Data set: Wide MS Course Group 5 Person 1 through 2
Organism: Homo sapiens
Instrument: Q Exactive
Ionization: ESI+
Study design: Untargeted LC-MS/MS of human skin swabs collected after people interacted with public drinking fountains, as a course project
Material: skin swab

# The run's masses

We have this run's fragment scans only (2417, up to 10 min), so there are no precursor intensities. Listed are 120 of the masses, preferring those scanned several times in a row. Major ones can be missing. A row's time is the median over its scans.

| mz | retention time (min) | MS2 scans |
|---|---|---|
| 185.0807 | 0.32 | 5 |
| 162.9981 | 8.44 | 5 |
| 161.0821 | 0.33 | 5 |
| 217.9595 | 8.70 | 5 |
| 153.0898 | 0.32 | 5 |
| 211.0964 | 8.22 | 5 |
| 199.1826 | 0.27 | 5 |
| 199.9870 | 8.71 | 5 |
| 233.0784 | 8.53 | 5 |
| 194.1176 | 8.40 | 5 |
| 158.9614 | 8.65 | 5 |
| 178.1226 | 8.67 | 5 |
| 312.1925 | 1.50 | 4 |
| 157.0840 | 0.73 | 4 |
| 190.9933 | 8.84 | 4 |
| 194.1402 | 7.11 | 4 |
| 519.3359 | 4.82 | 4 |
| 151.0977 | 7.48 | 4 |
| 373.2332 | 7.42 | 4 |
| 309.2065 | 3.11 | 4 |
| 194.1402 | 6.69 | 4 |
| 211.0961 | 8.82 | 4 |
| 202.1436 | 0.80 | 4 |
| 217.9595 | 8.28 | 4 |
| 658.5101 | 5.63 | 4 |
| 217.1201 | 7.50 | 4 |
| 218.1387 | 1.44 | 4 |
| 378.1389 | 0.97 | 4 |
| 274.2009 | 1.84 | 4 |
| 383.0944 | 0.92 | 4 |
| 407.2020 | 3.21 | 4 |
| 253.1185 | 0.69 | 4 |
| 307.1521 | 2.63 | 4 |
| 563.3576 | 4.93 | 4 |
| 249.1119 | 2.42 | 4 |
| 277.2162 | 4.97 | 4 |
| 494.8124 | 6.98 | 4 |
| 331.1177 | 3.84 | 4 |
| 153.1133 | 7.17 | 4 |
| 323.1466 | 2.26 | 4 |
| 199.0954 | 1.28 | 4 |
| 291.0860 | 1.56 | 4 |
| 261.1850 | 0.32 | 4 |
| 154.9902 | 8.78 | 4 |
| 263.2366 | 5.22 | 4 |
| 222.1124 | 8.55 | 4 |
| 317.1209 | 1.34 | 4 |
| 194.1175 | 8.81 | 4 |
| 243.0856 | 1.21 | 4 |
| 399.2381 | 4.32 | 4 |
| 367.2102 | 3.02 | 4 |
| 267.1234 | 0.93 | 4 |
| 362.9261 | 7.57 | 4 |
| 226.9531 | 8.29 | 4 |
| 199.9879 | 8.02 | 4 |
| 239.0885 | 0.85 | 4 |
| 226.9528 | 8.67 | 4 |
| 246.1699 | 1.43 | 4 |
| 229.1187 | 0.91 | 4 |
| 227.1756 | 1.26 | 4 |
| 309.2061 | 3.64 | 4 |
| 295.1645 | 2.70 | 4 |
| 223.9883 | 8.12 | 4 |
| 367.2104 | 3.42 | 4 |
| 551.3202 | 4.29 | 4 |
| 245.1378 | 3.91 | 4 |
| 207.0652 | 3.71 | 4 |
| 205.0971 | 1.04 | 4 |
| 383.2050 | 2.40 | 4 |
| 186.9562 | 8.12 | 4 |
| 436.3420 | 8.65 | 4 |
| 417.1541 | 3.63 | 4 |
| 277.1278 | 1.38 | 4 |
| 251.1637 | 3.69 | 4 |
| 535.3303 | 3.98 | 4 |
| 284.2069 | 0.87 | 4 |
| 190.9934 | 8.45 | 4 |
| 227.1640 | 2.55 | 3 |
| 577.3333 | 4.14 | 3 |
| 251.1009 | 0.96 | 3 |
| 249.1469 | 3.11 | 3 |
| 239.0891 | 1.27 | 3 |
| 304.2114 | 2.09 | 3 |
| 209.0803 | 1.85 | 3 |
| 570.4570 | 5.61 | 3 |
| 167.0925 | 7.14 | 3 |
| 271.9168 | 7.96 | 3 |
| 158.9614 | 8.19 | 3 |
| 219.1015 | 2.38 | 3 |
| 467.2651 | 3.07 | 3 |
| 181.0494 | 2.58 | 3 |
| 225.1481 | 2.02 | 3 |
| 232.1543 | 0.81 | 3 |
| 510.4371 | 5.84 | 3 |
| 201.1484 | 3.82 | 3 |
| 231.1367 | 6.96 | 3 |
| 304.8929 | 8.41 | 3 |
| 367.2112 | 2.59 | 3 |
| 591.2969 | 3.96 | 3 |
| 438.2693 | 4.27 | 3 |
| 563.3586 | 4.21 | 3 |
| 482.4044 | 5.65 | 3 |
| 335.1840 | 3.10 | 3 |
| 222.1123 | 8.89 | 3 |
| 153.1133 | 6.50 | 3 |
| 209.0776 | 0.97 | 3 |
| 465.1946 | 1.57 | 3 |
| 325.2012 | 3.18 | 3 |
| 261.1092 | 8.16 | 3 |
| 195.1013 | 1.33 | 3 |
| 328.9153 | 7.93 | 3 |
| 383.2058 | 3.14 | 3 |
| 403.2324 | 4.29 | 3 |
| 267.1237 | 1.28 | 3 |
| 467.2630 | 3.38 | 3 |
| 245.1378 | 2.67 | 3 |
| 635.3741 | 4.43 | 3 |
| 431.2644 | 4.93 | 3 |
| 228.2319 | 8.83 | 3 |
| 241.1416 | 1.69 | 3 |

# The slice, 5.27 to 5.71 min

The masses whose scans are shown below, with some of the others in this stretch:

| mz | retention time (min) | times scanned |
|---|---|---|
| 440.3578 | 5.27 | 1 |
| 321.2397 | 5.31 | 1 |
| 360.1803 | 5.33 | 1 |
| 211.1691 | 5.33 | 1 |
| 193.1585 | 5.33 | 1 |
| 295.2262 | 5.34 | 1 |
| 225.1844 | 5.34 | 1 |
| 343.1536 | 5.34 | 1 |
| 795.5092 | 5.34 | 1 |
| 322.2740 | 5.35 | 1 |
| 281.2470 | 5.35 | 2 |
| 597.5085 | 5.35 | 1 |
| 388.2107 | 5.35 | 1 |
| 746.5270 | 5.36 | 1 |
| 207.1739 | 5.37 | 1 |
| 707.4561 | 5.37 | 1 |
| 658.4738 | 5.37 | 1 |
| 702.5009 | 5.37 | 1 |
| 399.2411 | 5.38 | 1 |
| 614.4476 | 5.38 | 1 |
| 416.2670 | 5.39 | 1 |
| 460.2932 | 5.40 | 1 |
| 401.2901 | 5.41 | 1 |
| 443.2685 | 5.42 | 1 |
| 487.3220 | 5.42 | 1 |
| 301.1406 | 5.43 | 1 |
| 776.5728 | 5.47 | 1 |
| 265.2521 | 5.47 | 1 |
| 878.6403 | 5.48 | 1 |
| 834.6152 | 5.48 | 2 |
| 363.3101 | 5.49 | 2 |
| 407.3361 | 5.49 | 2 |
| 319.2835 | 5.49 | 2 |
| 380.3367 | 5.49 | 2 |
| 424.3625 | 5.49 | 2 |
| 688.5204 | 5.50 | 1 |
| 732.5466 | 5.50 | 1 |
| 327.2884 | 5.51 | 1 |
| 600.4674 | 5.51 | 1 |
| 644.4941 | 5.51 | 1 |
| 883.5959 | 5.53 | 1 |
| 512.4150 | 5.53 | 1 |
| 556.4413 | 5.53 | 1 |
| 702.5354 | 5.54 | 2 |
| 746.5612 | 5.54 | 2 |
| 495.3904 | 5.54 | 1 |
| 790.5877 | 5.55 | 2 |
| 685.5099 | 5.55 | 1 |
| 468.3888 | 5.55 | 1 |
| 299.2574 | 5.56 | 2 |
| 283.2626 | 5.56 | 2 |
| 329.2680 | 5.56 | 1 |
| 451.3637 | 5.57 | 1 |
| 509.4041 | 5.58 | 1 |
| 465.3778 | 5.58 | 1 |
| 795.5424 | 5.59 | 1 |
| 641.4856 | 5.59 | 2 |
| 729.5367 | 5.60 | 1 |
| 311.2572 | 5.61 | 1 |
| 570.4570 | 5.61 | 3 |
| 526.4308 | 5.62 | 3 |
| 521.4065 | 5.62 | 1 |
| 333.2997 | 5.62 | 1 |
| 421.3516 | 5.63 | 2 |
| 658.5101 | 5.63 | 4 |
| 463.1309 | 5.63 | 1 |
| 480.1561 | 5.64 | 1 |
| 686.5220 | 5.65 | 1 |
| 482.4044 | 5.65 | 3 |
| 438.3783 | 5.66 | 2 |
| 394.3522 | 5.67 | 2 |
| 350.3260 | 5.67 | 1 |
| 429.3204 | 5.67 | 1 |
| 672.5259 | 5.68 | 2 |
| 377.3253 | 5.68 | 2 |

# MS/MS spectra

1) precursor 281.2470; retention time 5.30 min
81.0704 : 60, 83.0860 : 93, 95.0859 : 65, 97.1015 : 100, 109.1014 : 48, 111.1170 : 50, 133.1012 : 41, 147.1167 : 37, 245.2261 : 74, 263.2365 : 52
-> The ion is C18H33O2+. Class: Fatty Acyls.
Assigned peaks:
- 81.0704 = C6H9+
- 83.0860 = C6H11+ loss of C12H22O2
- 95.0859 = C7H11+ loss of C11H22O2
- 97.1015 = C7H13+ loss of C11H20O2
- 109.1014 = C8H13+ loss of C10H20O2
- 111.1170 = C8H15+ loss of C10H18O2
- 133.1012 = C10H13+
- 147.1167 = C11H15+
- 245.2261 = C18H29+ loss of 2 H2O
- 263.2365 = C18H31O+ loss of H2O

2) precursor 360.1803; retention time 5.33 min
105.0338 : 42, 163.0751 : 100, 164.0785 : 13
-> Tentatively Di(propylene glycol) dibenzoate, CC(COCC(C)OC(=O)c1ccccc1)OC(=O)c1ccccc1 (C20H22O5, [M+NH4]+). Class: Benzene and substituted derivatives.
Assigned peaks:
- 105.0338 = C7H5O+
- 163.0751 = C10H11O2+ loss of C10H15NO3
Structure candidates for C20H22O5 [M+NH4]+, most likely first:
- Di(propylene glycol) dibenzoate, CC(COCC(C)OC(=O)c1ccccc1)OC(=O)c1ccccc1 63%
- 2-(2-benzoyloxypropoxy)propyl benzoate, CC(COC(=O)c1ccccc1)OCC(C)OC(=O)c1ccccc1 14%
- 2-(1-benzoyloxypropan-2-yloxy)propyl benzoate, CC(COC(=O)c1ccccc1)OC(C)COC(=O)c1ccccc1 6%
- 3-(3-benzoyloxypropoxy)propyl benzoate, O=C(OCCCOCCCOC(=O)c1ccccc1)c1ccccc1 4%
- other 13%

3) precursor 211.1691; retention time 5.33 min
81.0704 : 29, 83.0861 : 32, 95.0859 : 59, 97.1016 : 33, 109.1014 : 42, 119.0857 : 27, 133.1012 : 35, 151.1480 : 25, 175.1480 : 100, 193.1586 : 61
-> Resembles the [M+H-H2O]+ spectrum of 3-hydroxylauric acid (CCCCCCCCCC(O)CC(=O)O, m/z 199.1693); the precursor differs by +C. 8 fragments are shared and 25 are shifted. Ion formula C13H23O2+. Treat the relationship as a lead only.
Assigned peaks:
- 81.0704 = C6H9+ loss of C7H14O2
- 83.0861 = C6H11+ loss of C7H12O2
- 95.0859 = C7H11+ loss of C6H12O2
- 97.1016 = C7H13+ loss of C6H10O2
- 109.1014 = C8H13+ loss of C5H10O2
- 133.1012 = C10H13+
- 151.1480 = C11H19+ loss of C2H4O2
- 175.1480 = C13H19+ loss of 2 H2O
- 193.1586 = C13H21O+ loss of H2O

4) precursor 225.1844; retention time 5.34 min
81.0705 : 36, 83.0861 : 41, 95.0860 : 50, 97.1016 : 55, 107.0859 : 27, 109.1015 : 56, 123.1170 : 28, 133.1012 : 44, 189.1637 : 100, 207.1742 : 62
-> Level 3: related to the [M+H-H2O]+ ion of 12-Hydroxy lauric acid, O=C(O)CCCCCCCCCCCO, with +C2H2 (+26.0157 Da). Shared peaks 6, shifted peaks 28. Ion formula C14H25O2+. Reads as C2H2 more (two carbons and a double bond). Treat the relationship as a lead only.
Assigned peaks:
- 81.0705 = C6H9+ loss of C8H16O2
- 83.0861 = C6H11+ loss of C8H14O2
- 95.0860 = C7H11+ loss of C7H14O2
- 97.1016 = C7H13+ loss of C7H12O2
- 107.0859 = C8H11+ loss of C6H14O2
- 109.1015 = C8H13+ loss of C6H12O2
- 123.1170 = C9H15+ loss of C5H10O2
- 189.1637 = C14H21+ loss of 2 H2O
- 207.1742 = C14H23O+ loss of H2O

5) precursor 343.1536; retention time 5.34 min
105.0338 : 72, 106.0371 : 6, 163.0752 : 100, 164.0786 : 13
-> Elutes with scan 2, and the two masses fit one molecule, C20H22O5, as [M+NH4]+ there and [M+H]+ here. Tentatively Di(propylene glycol) dibenzoate, CC(COCC(C)OC(=O)c1ccccc1)OC(=O)c1ccccc1 (C20H22O5, [M+H]+). Class: Benzene and substituted derivatives.
Assigned peaks:
- 105.0338 = C7H5O+
- 163.0752 = C10H11O2+ loss of C10H12O3
Structure candidates for C20H22O5 [M+H]+, most likely first:
- Di(propylene glycol) dibenzoate, CC(COCC(C)OC(=O)c1ccccc1)OC(=O)c1ccccc1 61%
- 2-(2-benzoyloxypropoxy)propyl benzoate, CC(COC(=O)c1ccccc1)OCC(C)OC(=O)c1ccccc1 11%
- 3-(3-benzoyloxypropoxy)propyl benzoate, O=C(OCCCOCCCOC(=O)c1ccccc1)c1ccccc1 10%
- 2-(1-benzoyloxypropan-2-yloxy)propyl benzoate, CC(COC(=O)c1ccccc1)OC(C)COC(=O)c1ccccc1 9%
- other 9%

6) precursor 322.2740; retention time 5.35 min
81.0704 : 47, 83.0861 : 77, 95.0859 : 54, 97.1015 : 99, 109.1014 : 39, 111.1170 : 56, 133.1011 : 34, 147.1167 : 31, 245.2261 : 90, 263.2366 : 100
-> The ion is C20H36NO2+.
Assigned peaks:
- 81.0704 = C6H9+
- 83.0861 = C6H11+
- 95.0859 = C7H11+
- 97.1015 = C7H13+
- 109.1014 = C8H13+
- 111.1170 = C8H15+
- 133.1011 = C10H13+ loss of C10H23NO2
- 147.1167 = C11H15+ loss of C9H21NO2
- 245.2261 = C18H29+ loss of C2H7NO2
- 263.2366 = C18H31O+ loss of C2H5NO

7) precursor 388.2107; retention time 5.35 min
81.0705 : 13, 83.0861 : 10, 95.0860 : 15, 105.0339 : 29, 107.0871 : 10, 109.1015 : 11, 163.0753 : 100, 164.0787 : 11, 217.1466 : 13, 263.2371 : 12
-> The ion is C22H30NO5+.
Assigned peaks:
- 81.0705 = C6H9+
- 83.0861 = C6H11+
- 95.0860 = C7H11+
- 105.0339 = C7H5O+
- 109.1015 = C8H13+
- 163.0753 = C10H11O2+
- 217.1466 = C14H19NO+•

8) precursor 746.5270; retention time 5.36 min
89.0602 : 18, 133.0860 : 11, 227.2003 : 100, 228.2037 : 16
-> Likely CCCCCCCCCCCC(=O)OCCOCCOCCOCCOCCOCCOCCOCCOCCOCCOCCOCCO or a close isomer (C36H72O14, [M+NH4]+). Class: Fatty Acyls.
Assigned peaks:
- 89.0602 = C4H9O2+
- 133.0860 = C6H13O3+
- 227.2003 = C14H27O2+

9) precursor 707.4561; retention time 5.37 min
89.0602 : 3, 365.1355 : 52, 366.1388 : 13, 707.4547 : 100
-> Tentatively CCCCCCCCCCCC(=O)OCCOCCOCCOCCOCCOCCOCCOCCOCCOCCOCCO or a related isomer (C34H68O13, [M+Na]+). Class: Fatty Acyls. This ion alone may not settle the call.
Assigned peaks:
- 89.0602 = C4H9O2+
- 707.4547 = C34H68NaO13+ precursor

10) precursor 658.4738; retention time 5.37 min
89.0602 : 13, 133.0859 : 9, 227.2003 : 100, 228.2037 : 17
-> Tentatively CCCCCCCCCCCC(=O)OCCOCCOCCOCCOCCOCCOCCOCCOCCOCCO or a related isomer (C32H64O12, [M+NH4]+). Class: Fatty Acyls.
Assigned peaks:
- 89.0602 = C4H9O2+
- 133.0859 = C6H13O3+
- 227.2003 = C14H27O2+

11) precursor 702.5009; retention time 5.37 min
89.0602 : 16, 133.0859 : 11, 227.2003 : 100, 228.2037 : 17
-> Elutes with scan 9, and the two masses fit one molecule, C34H68O13, as [M+Na]+ there and [M+NH4]+ here. Likely CCCCCCCCCCCC(=O)OCCOCCOCCOCCOCCOCCOCCOCCOCCOCCOCCO or a close isomer (C34H68O13, [M+NH4]+). Class: Fatty Acyls.
Assigned peaks:
- 89.0602 = C4H9O2+
- 133.0859 = C6H13O3+
- 227.2003 = C14H27O2+

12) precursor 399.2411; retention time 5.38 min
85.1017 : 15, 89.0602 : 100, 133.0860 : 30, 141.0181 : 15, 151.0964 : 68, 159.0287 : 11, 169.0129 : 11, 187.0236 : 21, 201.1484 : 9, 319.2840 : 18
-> Tentatively 2-[2-(2-dodecoxyethoxy)ethoxy]ethyl hydrogen sulfate, CCCCCCCCCCCCOCCOCCOCCOS(=O)(=O)O or a related isomer (C18H38O7S, [M+H]+). Class: Organic sulfuric acids and derivatives.
Assigned peaks:
- 85.1017 = C6H13+
- 89.0602 = C4H9O2+
- 133.0860 = C6H13O3+
- 141.0181 = C6H5O4+
- 151.0964 = C6H15O4+
- 159.0287 = C6H7O5+
- 201.1484 = C11H21O3+
- 319.2840 = C18H39O4+ loss of SO3

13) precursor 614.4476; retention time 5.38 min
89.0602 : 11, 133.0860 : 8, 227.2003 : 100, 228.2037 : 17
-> Tentatively CCCCCCCCCCCC(=O)OCCOCCOCCOCCOCCOCCOCCOCCOCCO or a related isomer (C30H60O11, [M+NH4]+). Class: Fatty Acyls.
Assigned peaks:
- 89.0602 = C4H9O2+
- 133.0860 = C6H13O3+
- 227.2003 = C14H27O2+

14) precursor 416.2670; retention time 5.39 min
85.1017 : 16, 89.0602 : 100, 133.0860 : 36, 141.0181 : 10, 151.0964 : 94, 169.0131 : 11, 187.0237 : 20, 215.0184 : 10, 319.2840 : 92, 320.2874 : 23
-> Comes out with scan 12, and the two masses fit one molecule, C18H38O7S, as [M+H]+ there and [M+NH4]+ here. Tentatively 2-[2-(2-dodecoxyethoxy)ethoxy]ethyl hydrogen sulfate, CCCCCCCCCCCCOCCOCCOCCOS(=O)(=O)O or a related isomer (C18H38O7S, [M+NH4]+).
Assigned peaks:
- 85.1017 = C6H13+
- 89.0602 = C4H9O2+
- 133.0860 = C6H13O3+
- 141.0181 = C6H5O4+
- 151.0964 = C6H15O4+
- 319.2840 = C18H39O4+ loss of H3NO3S

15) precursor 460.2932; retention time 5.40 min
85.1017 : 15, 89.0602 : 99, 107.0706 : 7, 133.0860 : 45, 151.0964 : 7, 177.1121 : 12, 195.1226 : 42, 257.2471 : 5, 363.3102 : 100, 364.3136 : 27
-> Likely CCCCCCCCCCCCOCCOCCOCCOCCOS(=O)(=O)O or a close isomer (C20H42O8S, [M+NH4]+). Class: Organic sulfuric acids and derivatives.
Assigned peaks:
- 85.1017 = C6H13+
- 89.0602 = C4H9O2+
- 107.0706 = C4H11O3+
- 133.0860 = C6H13O3+
- 151.0964 = C6H15O4+
- 177.1121 = C8H17O4+
- 195.1226 = C8H19O5+
- 257.2471 = C16H33O2+
- 363.3102 = C20H43O5+ loss of H3NO3S

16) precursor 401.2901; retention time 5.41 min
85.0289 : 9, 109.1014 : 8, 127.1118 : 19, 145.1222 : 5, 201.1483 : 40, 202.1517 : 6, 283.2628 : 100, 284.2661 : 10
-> The ion is C22H41O6+.
Assigned peaks:
- 85.0289 = C4H5O2+
- 109.1014 = C8H13+
- 127.1118 = C8H15O+
- 145.1222 = C8H17O2+
- 201.1483 = C11H21O3+
- 283.2628 = C18H35O2+ loss of C4H6O4

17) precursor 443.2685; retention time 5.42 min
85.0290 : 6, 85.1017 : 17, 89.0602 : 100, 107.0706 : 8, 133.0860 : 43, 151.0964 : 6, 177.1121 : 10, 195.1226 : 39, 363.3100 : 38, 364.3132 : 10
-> Likely CCCCCCCCCCCCOCCOCCOCCOCCOS(=O)(=O)O or a close isomer (C20H42O8S, [M+H]+). Class: Organic sulfuric acids and derivatives.
Assigned peaks:
- 85.0290 = C4H5O2+
- 85.1017 = C6H13+
- 89.0602 = C4H9O2+
- 107.0706 = C4H11O3+
- 133.0860 = C6H13O3+
- 151.0964 = C6H15O4+
- 177.1121 = C8H17O4+
- 195.1226 = C8H19O5+
- 363.3100 = C20H43O5+ loss of SO3

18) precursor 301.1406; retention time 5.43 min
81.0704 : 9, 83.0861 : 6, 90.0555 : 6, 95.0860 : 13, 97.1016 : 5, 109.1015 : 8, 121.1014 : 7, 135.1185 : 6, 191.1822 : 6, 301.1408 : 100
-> Ion formula probably C16H22NaO4+. This scan alone may not settle the call.
Assigned peaks:
- 81.0704 = C6H9+
- 83.0861 = C6H11+
- 95.0860 = C7H11+
- 97.1016 = C7H13+
- 109.1015 = C8H13+ loss of C8H9NaO4
- 121.1014 = C9H13+ loss of C7H9NaO4
- 301.1408 = C16H22NaO4+ precursor

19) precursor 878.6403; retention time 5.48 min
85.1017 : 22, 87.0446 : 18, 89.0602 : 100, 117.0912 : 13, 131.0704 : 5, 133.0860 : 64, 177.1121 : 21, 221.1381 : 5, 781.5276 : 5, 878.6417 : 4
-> Likely formula C43H88O16 ([M+NH4]+, ion C43H92NO16+).
Assigned peaks:
- 85.1017 = C6H13+
- 87.0446 = C4H7O2+
- 89.0602 = C4H9O2+
- 117.0912 = C6H13O2+
- 131.0704 = C6H11O3+
- 133.0860 = C6H13O3+
- 177.1121 = C8H17O4+
- 221.1381 = C10H21O5+
- 878.6417 = C43H92NO16+ precursor
Structure candidates for C43H88O16 [M+NH4]+, most likely first:
- CCCCCCCCCCCCCOCCOCCOCCOCCOCCOCCOCCOCCOCCOCCOCCOCCOCCOCCOCCO 36%
- CC(C)CCCCCCCCCCOCCOCCOCCOCCOCCOCCOCCOCCOCCOCCOCCOCCOCCOCCOCCO 7%
- other 57%

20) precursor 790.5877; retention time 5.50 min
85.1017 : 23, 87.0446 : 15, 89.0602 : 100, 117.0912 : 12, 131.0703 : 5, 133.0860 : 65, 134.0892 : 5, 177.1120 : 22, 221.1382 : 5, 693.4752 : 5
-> Likely formula C39H80O14 ([M+NH4]+, ion C39H84NO14+).
Assigned peaks:
- 85.1017 = C6H13+
- 87.0446 = C4H7O2+
- 89.0602 = C4H9O2+
- 117.0912 = C6H13O2+
- 131.0703 = C6H11O3+
- 133.0860 = C6H13O3+
- 177.1120 = C8H17O4+
- 221.1382 = C10H21O5+
Structure candidates for C39H80O14 [M+NH4]+, most likely first:
- CCCCCCCCCCCCCOCCOCCOCCOCCOCCOCCOCCOCCOCCOCCOCCOCCOCCO 45%
- CC(C)CCCCCCCCCCOCCOCCOCCOCCOCCOCCOCCOCCOCCOCCOCCOCCOCCO 5%
- other 50%

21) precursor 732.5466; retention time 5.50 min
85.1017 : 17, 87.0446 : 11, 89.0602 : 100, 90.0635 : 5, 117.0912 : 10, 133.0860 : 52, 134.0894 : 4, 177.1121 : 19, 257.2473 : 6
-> Tentatively CCCCCCCCCCCCOCCOCCOCCOCCOCCOCCOCCOCCOCCOCCOCCOCCO or a related isomer (C36H74O13, [M+NH4]+). Class: Organooxygen compounds.
Assigned peaks:
- 85.1017 = C6H13+
- 87.0446 = C4H7O2+
- 89.0602 = C4H9O2+
- 117.0912 = C6H13O2+
- 133.0860 = C6H13O3+
- 177.1121 = C8H17O4+
- 257.2473 = C16H33O2+

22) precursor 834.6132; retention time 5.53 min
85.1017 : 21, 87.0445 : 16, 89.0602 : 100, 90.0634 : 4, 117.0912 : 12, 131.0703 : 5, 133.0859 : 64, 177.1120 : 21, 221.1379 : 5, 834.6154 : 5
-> Tentatively CCCCCCCCCCCCCOCCOCCOCCOCCOCCOCCOCCOCCOCCOCCOCCOCCOCCOCCO or a related isomer (C41H84O15, [M+NH4]+). Class: Organooxygen compounds.
Assigned peaks:
- 85.1017 = C6H13+
- 87.0445 = C4H7O2+
- 89.0602 = C4H9O2+
- 117.0912 = C6H13O2+
- 131.0703 = C6H11O3+
- 133.0859 = C6H13O3+
- 177.1120 = C8H17O4+
- 221.1379 = C10H21O5+
- 834.6154 = C41H88NO15+ precursor
Structure candidates for C41H84O15 [M+NH4]+, most likely first:
- CCCCCCCCCCCCCOCCOCCOCCOCCOCCOCCOCCOCCOCCOCCOCCOCCOCCOCCO 37%
- CC(C)CCCCCCCCCCOCCOCCOCCOCCOCCOCCOCCOCCOCCOCCOCCOCCOCCOCCO 5%
- other 58%

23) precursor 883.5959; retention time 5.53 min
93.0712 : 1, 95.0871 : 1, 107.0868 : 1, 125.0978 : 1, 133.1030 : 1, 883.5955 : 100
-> Elutes with scan 19, and together they fit one molecule, C43H88O16, as [M+NH4]+ there and [M+Na]+ here. The ion is then C43H88NaO16+.

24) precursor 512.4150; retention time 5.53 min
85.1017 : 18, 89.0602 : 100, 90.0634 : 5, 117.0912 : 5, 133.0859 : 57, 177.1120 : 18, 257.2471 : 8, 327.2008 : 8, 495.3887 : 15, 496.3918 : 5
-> Likely Dodecylheptaglycol, CCCCCCCCCCCCOCCOCCOCCOCCOCCOCCOCCO or a close isomer (C26H54O8, [M+NH4]+). Class: Organooxygen compounds.
Assigned peaks:
- 85.1017 = C6H13+
- 89.0602 = C4H9O2+
- 117.0912 = C6H13O2+
- 133.0859 = C6H13O3+
- 177.1120 = C8H17O4+
- 257.2471 = C16H33O2+
- 327.2008 = C14H31O8+ loss of C12H27N
- 495.3887 = C26H55O8+ loss of NH3

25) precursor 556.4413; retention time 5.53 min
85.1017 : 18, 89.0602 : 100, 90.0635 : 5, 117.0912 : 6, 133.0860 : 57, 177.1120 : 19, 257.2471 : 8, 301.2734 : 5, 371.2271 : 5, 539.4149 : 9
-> Tentatively Octaethylene glycol monododecyl ether, CCCCCCCCCCCCOCCOCCOCCOCCOCCOCCOCCOCCO or a related isomer (C28H58O9, [M+NH4]+). Class: Organooxygen compounds.
Assigned peaks:
- 85.1017 = C6H13+
- 89.0602 = C4H9O2+
- 117.0912 = C6H13O2+
- 133.0860 = C6H13O3+
- 177.1120 = C8H17O4+
- 257.2471 = C16H33O2+
- 301.2734 = C18H37O3+
- 371.2271 = C16H35O9+ loss of C12H27N
- 539.4149 = C28H59O9+ loss of NH3

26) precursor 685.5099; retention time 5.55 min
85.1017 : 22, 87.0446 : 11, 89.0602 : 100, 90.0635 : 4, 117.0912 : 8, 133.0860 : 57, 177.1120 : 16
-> The ion is C35H73O12+. Class: Organooxygen compounds. This scan alone may not settle the call.
Assigned peaks:
- 85.1017 = C6H13+
- 87.0446 = C4H7O2+
- 89.0602 = C4H9O2+
- 117.0912 = C6H13O2+
- 133.0860 = C6H13O3+
- 177.1120 = C8H17O4+

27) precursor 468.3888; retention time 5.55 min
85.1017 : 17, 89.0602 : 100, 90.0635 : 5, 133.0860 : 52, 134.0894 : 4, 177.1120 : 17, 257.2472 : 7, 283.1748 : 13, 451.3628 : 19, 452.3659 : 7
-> Likely formula C24H50O7 ([M+NH4]+, ion C24H54NO7+). Class: Organooxygen compounds.
Assigned peaks:
- 85.1017 = C6H13+
- 257.2472 = C16H33O2+
- 283.1748 = C12H27O7+ loss of C12H27N
- 451.3628 = C24H51O7+ loss of NH3
Structure candidates for C24H50O7 [M+NH4]+, most likely first:
- Hexaethylene glycol monododecyl ether, CCCCCCCCCCCCOCCOCCOCCOCCOCCOCCO 38%
- CCCCCCCCCCC(C)OCCOCCOCCOCCOCCOCCO (in silico) 5%
- other 57%

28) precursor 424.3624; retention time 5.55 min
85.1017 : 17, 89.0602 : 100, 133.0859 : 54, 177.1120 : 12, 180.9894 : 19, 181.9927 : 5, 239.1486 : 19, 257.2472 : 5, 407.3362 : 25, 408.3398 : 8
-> Likely Laureth-5, CCCCCCCCCCCCOCCOCCOCCOCCOCCO or a close isomer (C22H46O6, [M+NH4]+). Class: Organooxygen compounds.
Assigned peaks:
- 85.1017 = C6H13+
- 239.1486 = C10H23O6+ loss of C12H27N
- 407.3362 = C22H47O6+ loss of NH3

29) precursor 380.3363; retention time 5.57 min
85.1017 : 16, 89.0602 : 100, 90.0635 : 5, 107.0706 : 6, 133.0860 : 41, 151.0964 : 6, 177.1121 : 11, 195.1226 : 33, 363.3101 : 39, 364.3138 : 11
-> Likely 3,6,9,12-Tetraoxatetracosan-1-ol, CCCCCCCCCCCCOCCOCCOCCOCCO or a close isomer (C20H42O5, [M+NH4]+). Class: Organooxygen compounds.
Assigned peaks:
- 85.1017 = C6H13+
- 107.0706 = C4H11O3+
- 151.0964 = C6H15O4+
- 195.1226 = C8H19O5+ loss of C12H27N
- 363.3101 = C20H43O5+ loss of NH3

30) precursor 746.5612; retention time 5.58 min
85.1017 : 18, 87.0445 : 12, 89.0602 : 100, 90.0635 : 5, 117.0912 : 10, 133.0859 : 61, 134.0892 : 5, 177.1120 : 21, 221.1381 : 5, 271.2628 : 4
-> Tentatively CCCCCCCCCCCCCOCCOCCOCCOCCOCCOCCOCCOCCOCCOCCOCCOCCO or a related isomer (C37H76O13, [M+NH4]+).
Assigned peaks:
- 85.1017 = C6H13+
- 87.0445 = C4H7O2+
- 89.0602 = C4H9O2+
- 117.0912 = C6H13O2+
- 133.0859 = C6H13O3+
- 177.1120 = C8H17O4+
- 221.1381 = C10H21O5+
- 271.2628 = C17H35O2+
Structure candidates for C37H76O13 [M+NH4]+, most likely first:
- CCCCCCCCCCCCCOCCOCCOCCOCCOCCOCCOCCOCCOCCOCCOCCOCCO 37%
- CC(C)CCCCCCCCCCOCCOCCOCCOCCOCCOCCOCCOCCOCCOCCOCCOCCO 4%
- other 59%

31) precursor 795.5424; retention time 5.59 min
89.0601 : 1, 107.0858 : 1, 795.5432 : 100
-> Elutes with scan 20, and the two masses fit one molecule, C39H80O14, as [M+NH4]+ there and [M+Na]+ here. The ion is then C39H80NaO14+.
Assigned peaks:
- 89.0601 = C4H9O2+
- 107.0858 = C8H11+
- 795.5432 = C39H80NaO14+ precursor

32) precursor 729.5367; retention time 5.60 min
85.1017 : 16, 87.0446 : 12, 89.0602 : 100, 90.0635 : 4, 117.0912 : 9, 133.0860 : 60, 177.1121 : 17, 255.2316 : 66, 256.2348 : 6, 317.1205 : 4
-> Comes out with scan 30, and together they fit one molecule, C37H76O13, as [M+NH4]+ there and [M+H]+ here. The ion is then C37H77O13+.
Assigned peaks:
- 85.1017 = C6H13+
- 87.0446 = C4H7O2+
- 89.0602 = C4H9O2+
- 117.0912 = C6H13O2+
- 133.0860 = C6H13O3+
- 177.1121 = C8H17O4+
- 255.2316 = C16H31O2+

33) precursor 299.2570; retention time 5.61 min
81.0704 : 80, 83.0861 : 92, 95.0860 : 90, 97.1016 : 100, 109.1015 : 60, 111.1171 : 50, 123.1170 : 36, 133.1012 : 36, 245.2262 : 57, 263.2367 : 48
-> Likely formula C18H34O3 ([M+H]+, ion C18H35O3+).
Assigned peaks:
- 81.0704 = C6H9+
- 83.0861 = C6H11+
- 95.0860 = C7H11+
- 97.1016 = C7H13+
- 109.1015 = C8H13+ loss of C10H22O3
- 111.1171 = C8H15+ loss of C10H20O3
- 123.1170 = C9H15+ loss of C9H20O3
- 133.1012 = C10H13+
- 245.2262 = C18H29+ loss of 3 H2O
- 263.2367 = C18H31O+ loss of 2 H2O
Structure candidates for C18H34O3 [M+H]+, most likely first:
- FA 18:1+1O, CCCCCCCCC1OC1CCCCCCCC(=O)O 31%
- 10-Oxooctadecanoic acid, CCCCCCCCC(=O)CCCCCCCCC(=O)O 5%
- 12-Oxooctadecanoic acid, CCCCCCC(=O)CCCCCCCCCCC(=O)O 4%
- other 60%

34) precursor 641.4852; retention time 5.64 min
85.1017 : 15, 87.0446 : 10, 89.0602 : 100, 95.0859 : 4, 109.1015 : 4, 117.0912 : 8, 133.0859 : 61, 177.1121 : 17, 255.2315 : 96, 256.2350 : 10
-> Ion formula probably C33H69O11+. This scan alone may not settle the call.
Assigned peaks:
- 85.1017 = C6H13+
- 87.0446 = C4H7O2+
- 89.0602 = C4H9O2+
- 95.0859 = C7H11+
- 109.1015 = C8H13+
- 117.0912 = C6H13O2+
- 133.0859 = C6H13O3+
- 177.1121 = C8H17O4+
- 255.2315 = C16H31O2+
Structure candidates for C33H68O11 [M+H]+, most likely first:
- C13-Alcohol-10-ethoxylate, CCCCCCCCCCCCCOCCOCCOCCOCCOCCOCCOCCOCCOCCOCCO 10%
- other 90%

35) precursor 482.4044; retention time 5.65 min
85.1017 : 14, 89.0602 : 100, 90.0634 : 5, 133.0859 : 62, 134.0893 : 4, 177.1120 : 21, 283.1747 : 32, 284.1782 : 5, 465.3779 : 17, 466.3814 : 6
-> Likely formula C25H52O7 ([M+NH4]+, ion C25H56NO7+). Class: Organooxygen compounds.
Assigned peaks:
- 85.1017 = C6H13+
- 283.1747 = C12H27O7+ loss of C13H29N
- 465.3779 = C25H53O7+ loss of NH3
Structure candidates for C25H52O7 [M+NH4]+, most likely first:
- CCCCCCCCCCCCCOCCOCCOCCOCCOCCOCCO 27%
- CCCCCCCCCCCC(C)OCCOCCOCCOCCOCCOCCO (in silico) 8%
- other 65%

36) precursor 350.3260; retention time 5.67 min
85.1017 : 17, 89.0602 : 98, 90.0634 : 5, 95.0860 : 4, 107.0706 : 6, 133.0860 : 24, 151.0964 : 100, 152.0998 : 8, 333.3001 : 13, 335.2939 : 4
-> Tentatively 2-[2-(2-tridecoxyethoxy)ethoxy]ethanol, CCCCCCCCCCCCCOCCOCCOCCO or a related isomer (C19H40O4, [M+NH4]+). Class: Organooxygen compounds.
Assigned peaks:
- 85.1017 = C6H13+
- 95.0860 = C7H11+
- 107.0706 = C4H11O3+
- 151.0964 = C6H15O4+ loss of C13H29N
- 333.3001 = C19H41O4+ loss of NH3

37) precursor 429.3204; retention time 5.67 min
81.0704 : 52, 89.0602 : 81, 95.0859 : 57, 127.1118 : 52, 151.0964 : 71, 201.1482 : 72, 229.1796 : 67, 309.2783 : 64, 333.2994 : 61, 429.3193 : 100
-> Ion formula probably C24H45O6+.
Assigned peaks:
- 81.0704 = C6H9+
- 95.0859 = C7H11+
- 127.1118 = C8H15O+
- 151.0964 = C6H15O4+
- 201.1482 = C11H21O3+
- 229.1796 = C13H25O3+
- 309.2783 = C20H37O2+ loss of C4H8O4
- 333.2994 = C19H41O4+ loss of C5H4O2
- 429.3193 = C24H45O6+ precursor

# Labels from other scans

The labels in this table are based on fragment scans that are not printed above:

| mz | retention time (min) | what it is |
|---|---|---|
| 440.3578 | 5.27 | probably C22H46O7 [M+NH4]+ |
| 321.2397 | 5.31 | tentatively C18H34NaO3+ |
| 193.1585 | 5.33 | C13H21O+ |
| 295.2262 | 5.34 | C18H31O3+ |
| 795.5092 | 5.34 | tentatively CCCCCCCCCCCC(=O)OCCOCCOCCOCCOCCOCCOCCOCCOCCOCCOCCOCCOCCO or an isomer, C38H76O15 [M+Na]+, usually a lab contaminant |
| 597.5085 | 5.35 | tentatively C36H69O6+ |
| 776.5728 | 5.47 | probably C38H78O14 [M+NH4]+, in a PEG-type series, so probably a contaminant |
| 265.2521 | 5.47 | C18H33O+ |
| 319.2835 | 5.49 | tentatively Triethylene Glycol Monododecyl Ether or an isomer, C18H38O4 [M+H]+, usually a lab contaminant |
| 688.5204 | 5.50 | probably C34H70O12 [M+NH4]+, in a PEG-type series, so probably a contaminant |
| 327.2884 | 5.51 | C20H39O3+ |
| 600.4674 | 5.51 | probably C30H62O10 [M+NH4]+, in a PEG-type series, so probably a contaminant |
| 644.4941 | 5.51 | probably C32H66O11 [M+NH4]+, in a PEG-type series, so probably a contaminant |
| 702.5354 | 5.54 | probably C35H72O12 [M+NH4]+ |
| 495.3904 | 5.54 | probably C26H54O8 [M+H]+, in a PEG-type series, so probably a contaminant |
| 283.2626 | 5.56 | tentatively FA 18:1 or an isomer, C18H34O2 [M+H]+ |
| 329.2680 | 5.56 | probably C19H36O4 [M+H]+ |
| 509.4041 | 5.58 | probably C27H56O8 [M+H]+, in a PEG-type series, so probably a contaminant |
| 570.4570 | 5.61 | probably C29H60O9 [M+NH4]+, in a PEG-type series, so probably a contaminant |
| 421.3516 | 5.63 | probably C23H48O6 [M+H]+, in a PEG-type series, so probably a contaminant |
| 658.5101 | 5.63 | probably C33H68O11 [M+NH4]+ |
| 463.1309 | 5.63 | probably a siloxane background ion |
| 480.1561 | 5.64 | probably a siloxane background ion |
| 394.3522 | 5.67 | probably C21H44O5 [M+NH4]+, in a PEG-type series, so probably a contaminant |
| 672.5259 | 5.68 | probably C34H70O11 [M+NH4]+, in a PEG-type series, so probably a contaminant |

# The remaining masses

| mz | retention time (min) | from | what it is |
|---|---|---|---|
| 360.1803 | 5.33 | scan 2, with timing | probably [M+NH4]+ of the molecule that gives 343.1536 (tentatively Di(propylene glycol) dibenzoate), usually a lab contaminant |
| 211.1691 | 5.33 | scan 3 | C13H23O2+ |
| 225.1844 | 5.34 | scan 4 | C14H25O2+ |
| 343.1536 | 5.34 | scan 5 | tentatively Di(propylene glycol) dibenzoate, C20H22O5 [M+H]+, usually a lab contaminant |
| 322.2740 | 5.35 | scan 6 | C20H36NO2+ |
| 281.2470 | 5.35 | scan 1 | C18H33O2+ |
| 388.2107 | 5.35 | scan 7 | C22H30NO5+ |
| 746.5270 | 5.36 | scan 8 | likely CCCCCCCCCCCC(=O)OCCOCCOCCOCCOCCOCCOCCOCCOCCOCCOCCOCCO or an isomer, C36H72O14 [M+NH4]+, usually a lab contaminant |
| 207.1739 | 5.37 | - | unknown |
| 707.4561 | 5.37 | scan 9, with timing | probably [M+Na]+ of the molecule that gives 702.5009 (C34H68O13), usually a lab contaminant |
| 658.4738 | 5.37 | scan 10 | tentatively CCCCCCCCCCCC(=O)OCCOCCOCCOCCOCCOCCOCCOCCOCCOCCO or an isomer, C32H64O12 [M+NH4]+, usually a lab contaminant |
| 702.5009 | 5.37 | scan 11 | likely CCCCCCCCCCCC(=O)OCCOCCOCCOCCOCCOCCOCCOCCOCCOCCOCCO or an isomer, C34H68O13 [M+NH4]+, usually a lab contaminant |
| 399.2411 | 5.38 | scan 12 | tentatively 2-[2-(2-dodecoxyethoxy)ethoxy]ethyl hydrogen sulfate or an isomer, C18H38O7S [M+H]+, usually a lab contaminant |
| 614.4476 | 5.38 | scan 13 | tentatively CCCCCCCCCCCC(=O)OCCOCCOCCOCCOCCOCCOCCOCCOCCO or an isomer, C30H60O11 [M+NH4]+, usually a lab contaminant |
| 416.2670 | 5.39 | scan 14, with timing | probably [M+NH4]+ of the molecule that gives 399.2411 (C18H38O7S), usually a lab contaminant |
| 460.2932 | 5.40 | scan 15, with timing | probably [M+NH4]+ of the molecule that gives 443.2685 (likely CCCCCCCCCCCCOCCOCCOCCOCCOS(=O)(=O)O or an isomer), usually a lab contaminant |
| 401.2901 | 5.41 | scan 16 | C22H41O6+ |
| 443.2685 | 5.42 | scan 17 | likely CCCCCCCCCCCCOCCOCCOCCOCCOS(=O)(=O)O or an isomer, C20H42O8S [M+H]+, usually a lab contaminant |
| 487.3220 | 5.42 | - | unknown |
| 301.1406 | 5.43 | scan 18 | tentatively C16H22NaO4+ |
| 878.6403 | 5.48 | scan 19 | probably C43H88O16 [M+NH4]+ |
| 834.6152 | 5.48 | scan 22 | tentatively CCCCCCCCCCCCCOCCOCCOCCOCCOCCOCCOCCOCCOCCOCCOCCOCCOCCOCCO or an isomer, C41H84O15 [M+NH4]+, usually a lab contaminant |
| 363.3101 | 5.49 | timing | probably [M+H]+ of the molecule that gives 380.3367 (likely 3,6,9,12-Tetraoxatetracosan-1-ol or an isomer), usually a lab contaminant |
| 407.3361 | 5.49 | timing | probably [M+H]+ of the molecule that gives 424.3625 (likely Laureth-5 or an isomer), usually a lab contaminant |
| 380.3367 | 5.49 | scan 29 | likely 3,6,9,12-Tetraoxatetracosan-1-ol or an isomer, C20H42O5 [M+NH4]+, usually a lab contaminant |
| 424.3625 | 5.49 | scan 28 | likely Laureth-5 or an isomer, C22H46O6 [M+NH4]+, usually a lab contaminant |
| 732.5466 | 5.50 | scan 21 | tentatively CCCCCCCCCCCCOCCOCCOCCOCCOCCOCCOCCOCCOCCOCCOCCOCCO or an isomer, C36H74O13 [M+NH4]+, usually a lab contaminant |
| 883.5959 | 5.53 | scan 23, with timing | probably [M+Na]+ of the molecule that gives 878.6403 (C43H88O16) |
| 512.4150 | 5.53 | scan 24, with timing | probably [M+NH4]+ of the molecule that gives 495.3904 (C26H54O8), in a PEG-type series, so probably a contaminant |
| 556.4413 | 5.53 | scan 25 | tentatively Octaethylene glycol monododecyl ether or an isomer, C28H58O9 [M+NH4]+, usually a lab contaminant |
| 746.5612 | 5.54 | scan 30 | tentatively CCCCCCCCCCCCCOCCOCCOCCOCCOCCOCCOCCOCCOCCOCCOCCOCCO or an isomer, C37H76O13 [M+NH4]+, usually a lab contaminant |
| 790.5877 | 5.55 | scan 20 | probably C39H80O14 [M+NH4]+ |
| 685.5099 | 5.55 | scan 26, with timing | probably [M+H]+ of the molecule that gives 702.5354 (C35H72O12) |
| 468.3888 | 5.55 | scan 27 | probably C24H50O7 [M+NH4]+, in a PEG-type series, so probably a contaminant |
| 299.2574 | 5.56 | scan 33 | probably C18H34O3 [M+H]+ |
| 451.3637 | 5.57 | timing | probably [M+H]+ of the molecule that gives 468.3888 (C24H50O7), in a PEG-type series, so probably a contaminant |
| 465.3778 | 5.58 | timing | probably [M+H]+ of the molecule that gives 482.4044 (C25H52O7), in a PEG-type series, so probably a contaminant |
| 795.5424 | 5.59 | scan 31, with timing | probably [M+Na]+ of the molecule that gives 790.5877 (C39H80O14) |
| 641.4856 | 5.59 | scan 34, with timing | probably [M+H]+ of the molecule that gives 658.5101 (C33H68O11) |
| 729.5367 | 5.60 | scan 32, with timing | probably [M+H]+ of the molecule that gives 746.5612 (C37H76O13), usually a lab contaminant |
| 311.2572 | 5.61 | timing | probably [M+H-H2O]+ of the molecule that gives 329.2680 (C19H36O4) |
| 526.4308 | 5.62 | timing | probably [M+NH4]+ of the molecule that gives 509.4041 (C27H56O8), in a PEG-type series, so probably a contaminant |
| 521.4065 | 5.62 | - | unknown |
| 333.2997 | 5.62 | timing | probably [M+H]+ of the molecule that gives 350.3260 (tentatively 2-[2-(2-tridecoxyethoxy)ethoxy]ethanol or an isomer), usually a lab contaminant |
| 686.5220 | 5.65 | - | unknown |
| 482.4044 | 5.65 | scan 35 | probably C25H52O7 [M+NH4]+, in a PEG-type series, so probably a contaminant |
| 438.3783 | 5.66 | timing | probably [M+NH4]+ of the molecule that gives 421.3516 (C23H48O6), in a PEG-type series, so probably a contaminant |
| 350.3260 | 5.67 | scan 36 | tentatively 2-[2-(2-tridecoxyethoxy)ethoxy]ethanol or an isomer, C19H40O4 [M+NH4]+, usually a lab contaminant |
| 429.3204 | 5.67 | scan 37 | tentatively C24H45O6+ |
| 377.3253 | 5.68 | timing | probably [M+H]+ of the molecule that gives 394.3522 (C21H44O5), in a PEG-type series, so probably a contaminant |

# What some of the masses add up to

- At 5.34 min, 2 masses probably come from one molecule, tentatively Di(propylene glycol) dibenzoate (C20H22O5), usually a lab contaminant: 343.1536 [M+H]+ and 360.1803 [M+NH4]+.
- At 5.37 min, 2 masses probably come from one molecule, likely CCCCCCCCCCCC(=O)OCCOCCOCCOCCOCCOCCOCCOCCOCCOCCOCCO or an isomer (C34H68O13), usually a lab contaminant: 702.5009 [M+NH4]+ and 707.4561 [M+Na]+.
- At 5.38 min, 2 masses probably come from one molecule, tentatively 2-[2-(2-dodecoxyethoxy)ethoxy]ethyl hydrogen sulfate or an isomer (C18H38O7S), usually a lab contaminant: 399.2411 [M+H]+ and 416.2670 [M+NH4]+.
- At 5.42 min, 2 masses probably come from one molecule, likely CCCCCCCCCCCCOCCOCCOCCOCCOS(=O)(=O)O or an isomer (C20H42O8S), usually a lab contaminant: 443.2685 [M+H]+ and 460.2932 [M+NH4]+.
- At 5.48 min, 2 masses probably come from one molecule, C43H88O16: 878.6403 [M+NH4]+ and 883.5959 [M+Na]+.
- At 5.49 min, 2 masses probably come from one molecule, likely 3,6,9,12-Tetraoxatetracosan-1-ol or an isomer (C20H42O5), usually a lab contaminant: 380.3367 [M+NH4]+ and 363.3101 [M+H]+.
- At 5.49 min, 2 masses probably come from one molecule, likely Laureth-5 or an isomer (C22H46O6), usually a lab contaminant: 424.3625 [M+NH4]+ and 407.3361 [M+H]+.
- At 5.54 min, 2 masses probably come from one molecule, C35H72O12: 702.5354 [M+NH4]+ and 685.5099 [M+H]+.
- At 5.54 min, 2 masses probably come from one molecule, tentatively CCCCCCCCCCCCCOCCOCCOCCOCCOCCOCCOCCOCCOCCOCCOCCOCCO or an isomer (C37H76O13), usually a lab contaminant: 746.5612 [M+NH4]+ and 729.5367 [M+H]+.
- At 5.54 min, 2 masses probably come from one molecule, C26H54O8, in a PEG-type series, so probably a contaminant: 495.3904 [M+H]+ and 512.4150 [M+NH4]+.
- At 5.55 min, 2 masses probably come from one molecule, C39H80O14: 790.5877 [M+NH4]+ and 795.5424 [M+Na]+.
- At 5.55 min, 2 masses probably come from one molecule, C24H50O7, in a PEG-type series, so probably a contaminant: 468.3888 [M+NH4]+ and 451.3637 [M+H]+.
- At 5.56 min, 2 masses probably come from one molecule, C19H36O4: 329.2680 [M+H]+ and 311.2572 [M+H-H2O]+.
- At 5.58 min, 2 masses probably come from one molecule, C27H56O8, in a PEG-type series, so probably a contaminant: 509.4041 [M+H]+ and 526.4308 [M+NH4]+.
- At 5.63 min, 2 masses probably come from one molecule, C23H48O6, in a PEG-type series, so probably a contaminant: 421.3516 [M+H]+ and 438.3783 [M+NH4]+.
- At 5.63 min, 2 masses probably come from one molecule, C33H68O11: 658.5101 [M+NH4]+ and 641.4856 [M+H]+.
- At 5.65 min, 2 masses probably come from one molecule, C25H52O7, in a PEG-type series, so probably a contaminant: 482.4044 [M+NH4]+ and 465.3778 [M+H]+.
- At 5.67 min, 2 masses probably come from one molecule, C21H44O5, in a PEG-type series, so probably a contaminant: 394.3522 [M+NH4]+ and 377.3253 [M+H]+.
- At 5.67 min, 2 masses probably come from one molecule, tentatively 2-[2-(2-tridecoxyethoxy)ethoxy]ethanol or an isomer (C19H40O4), usually a lab contaminant: 350.3260 [M+NH4]+ and 333.2997 [M+H]+.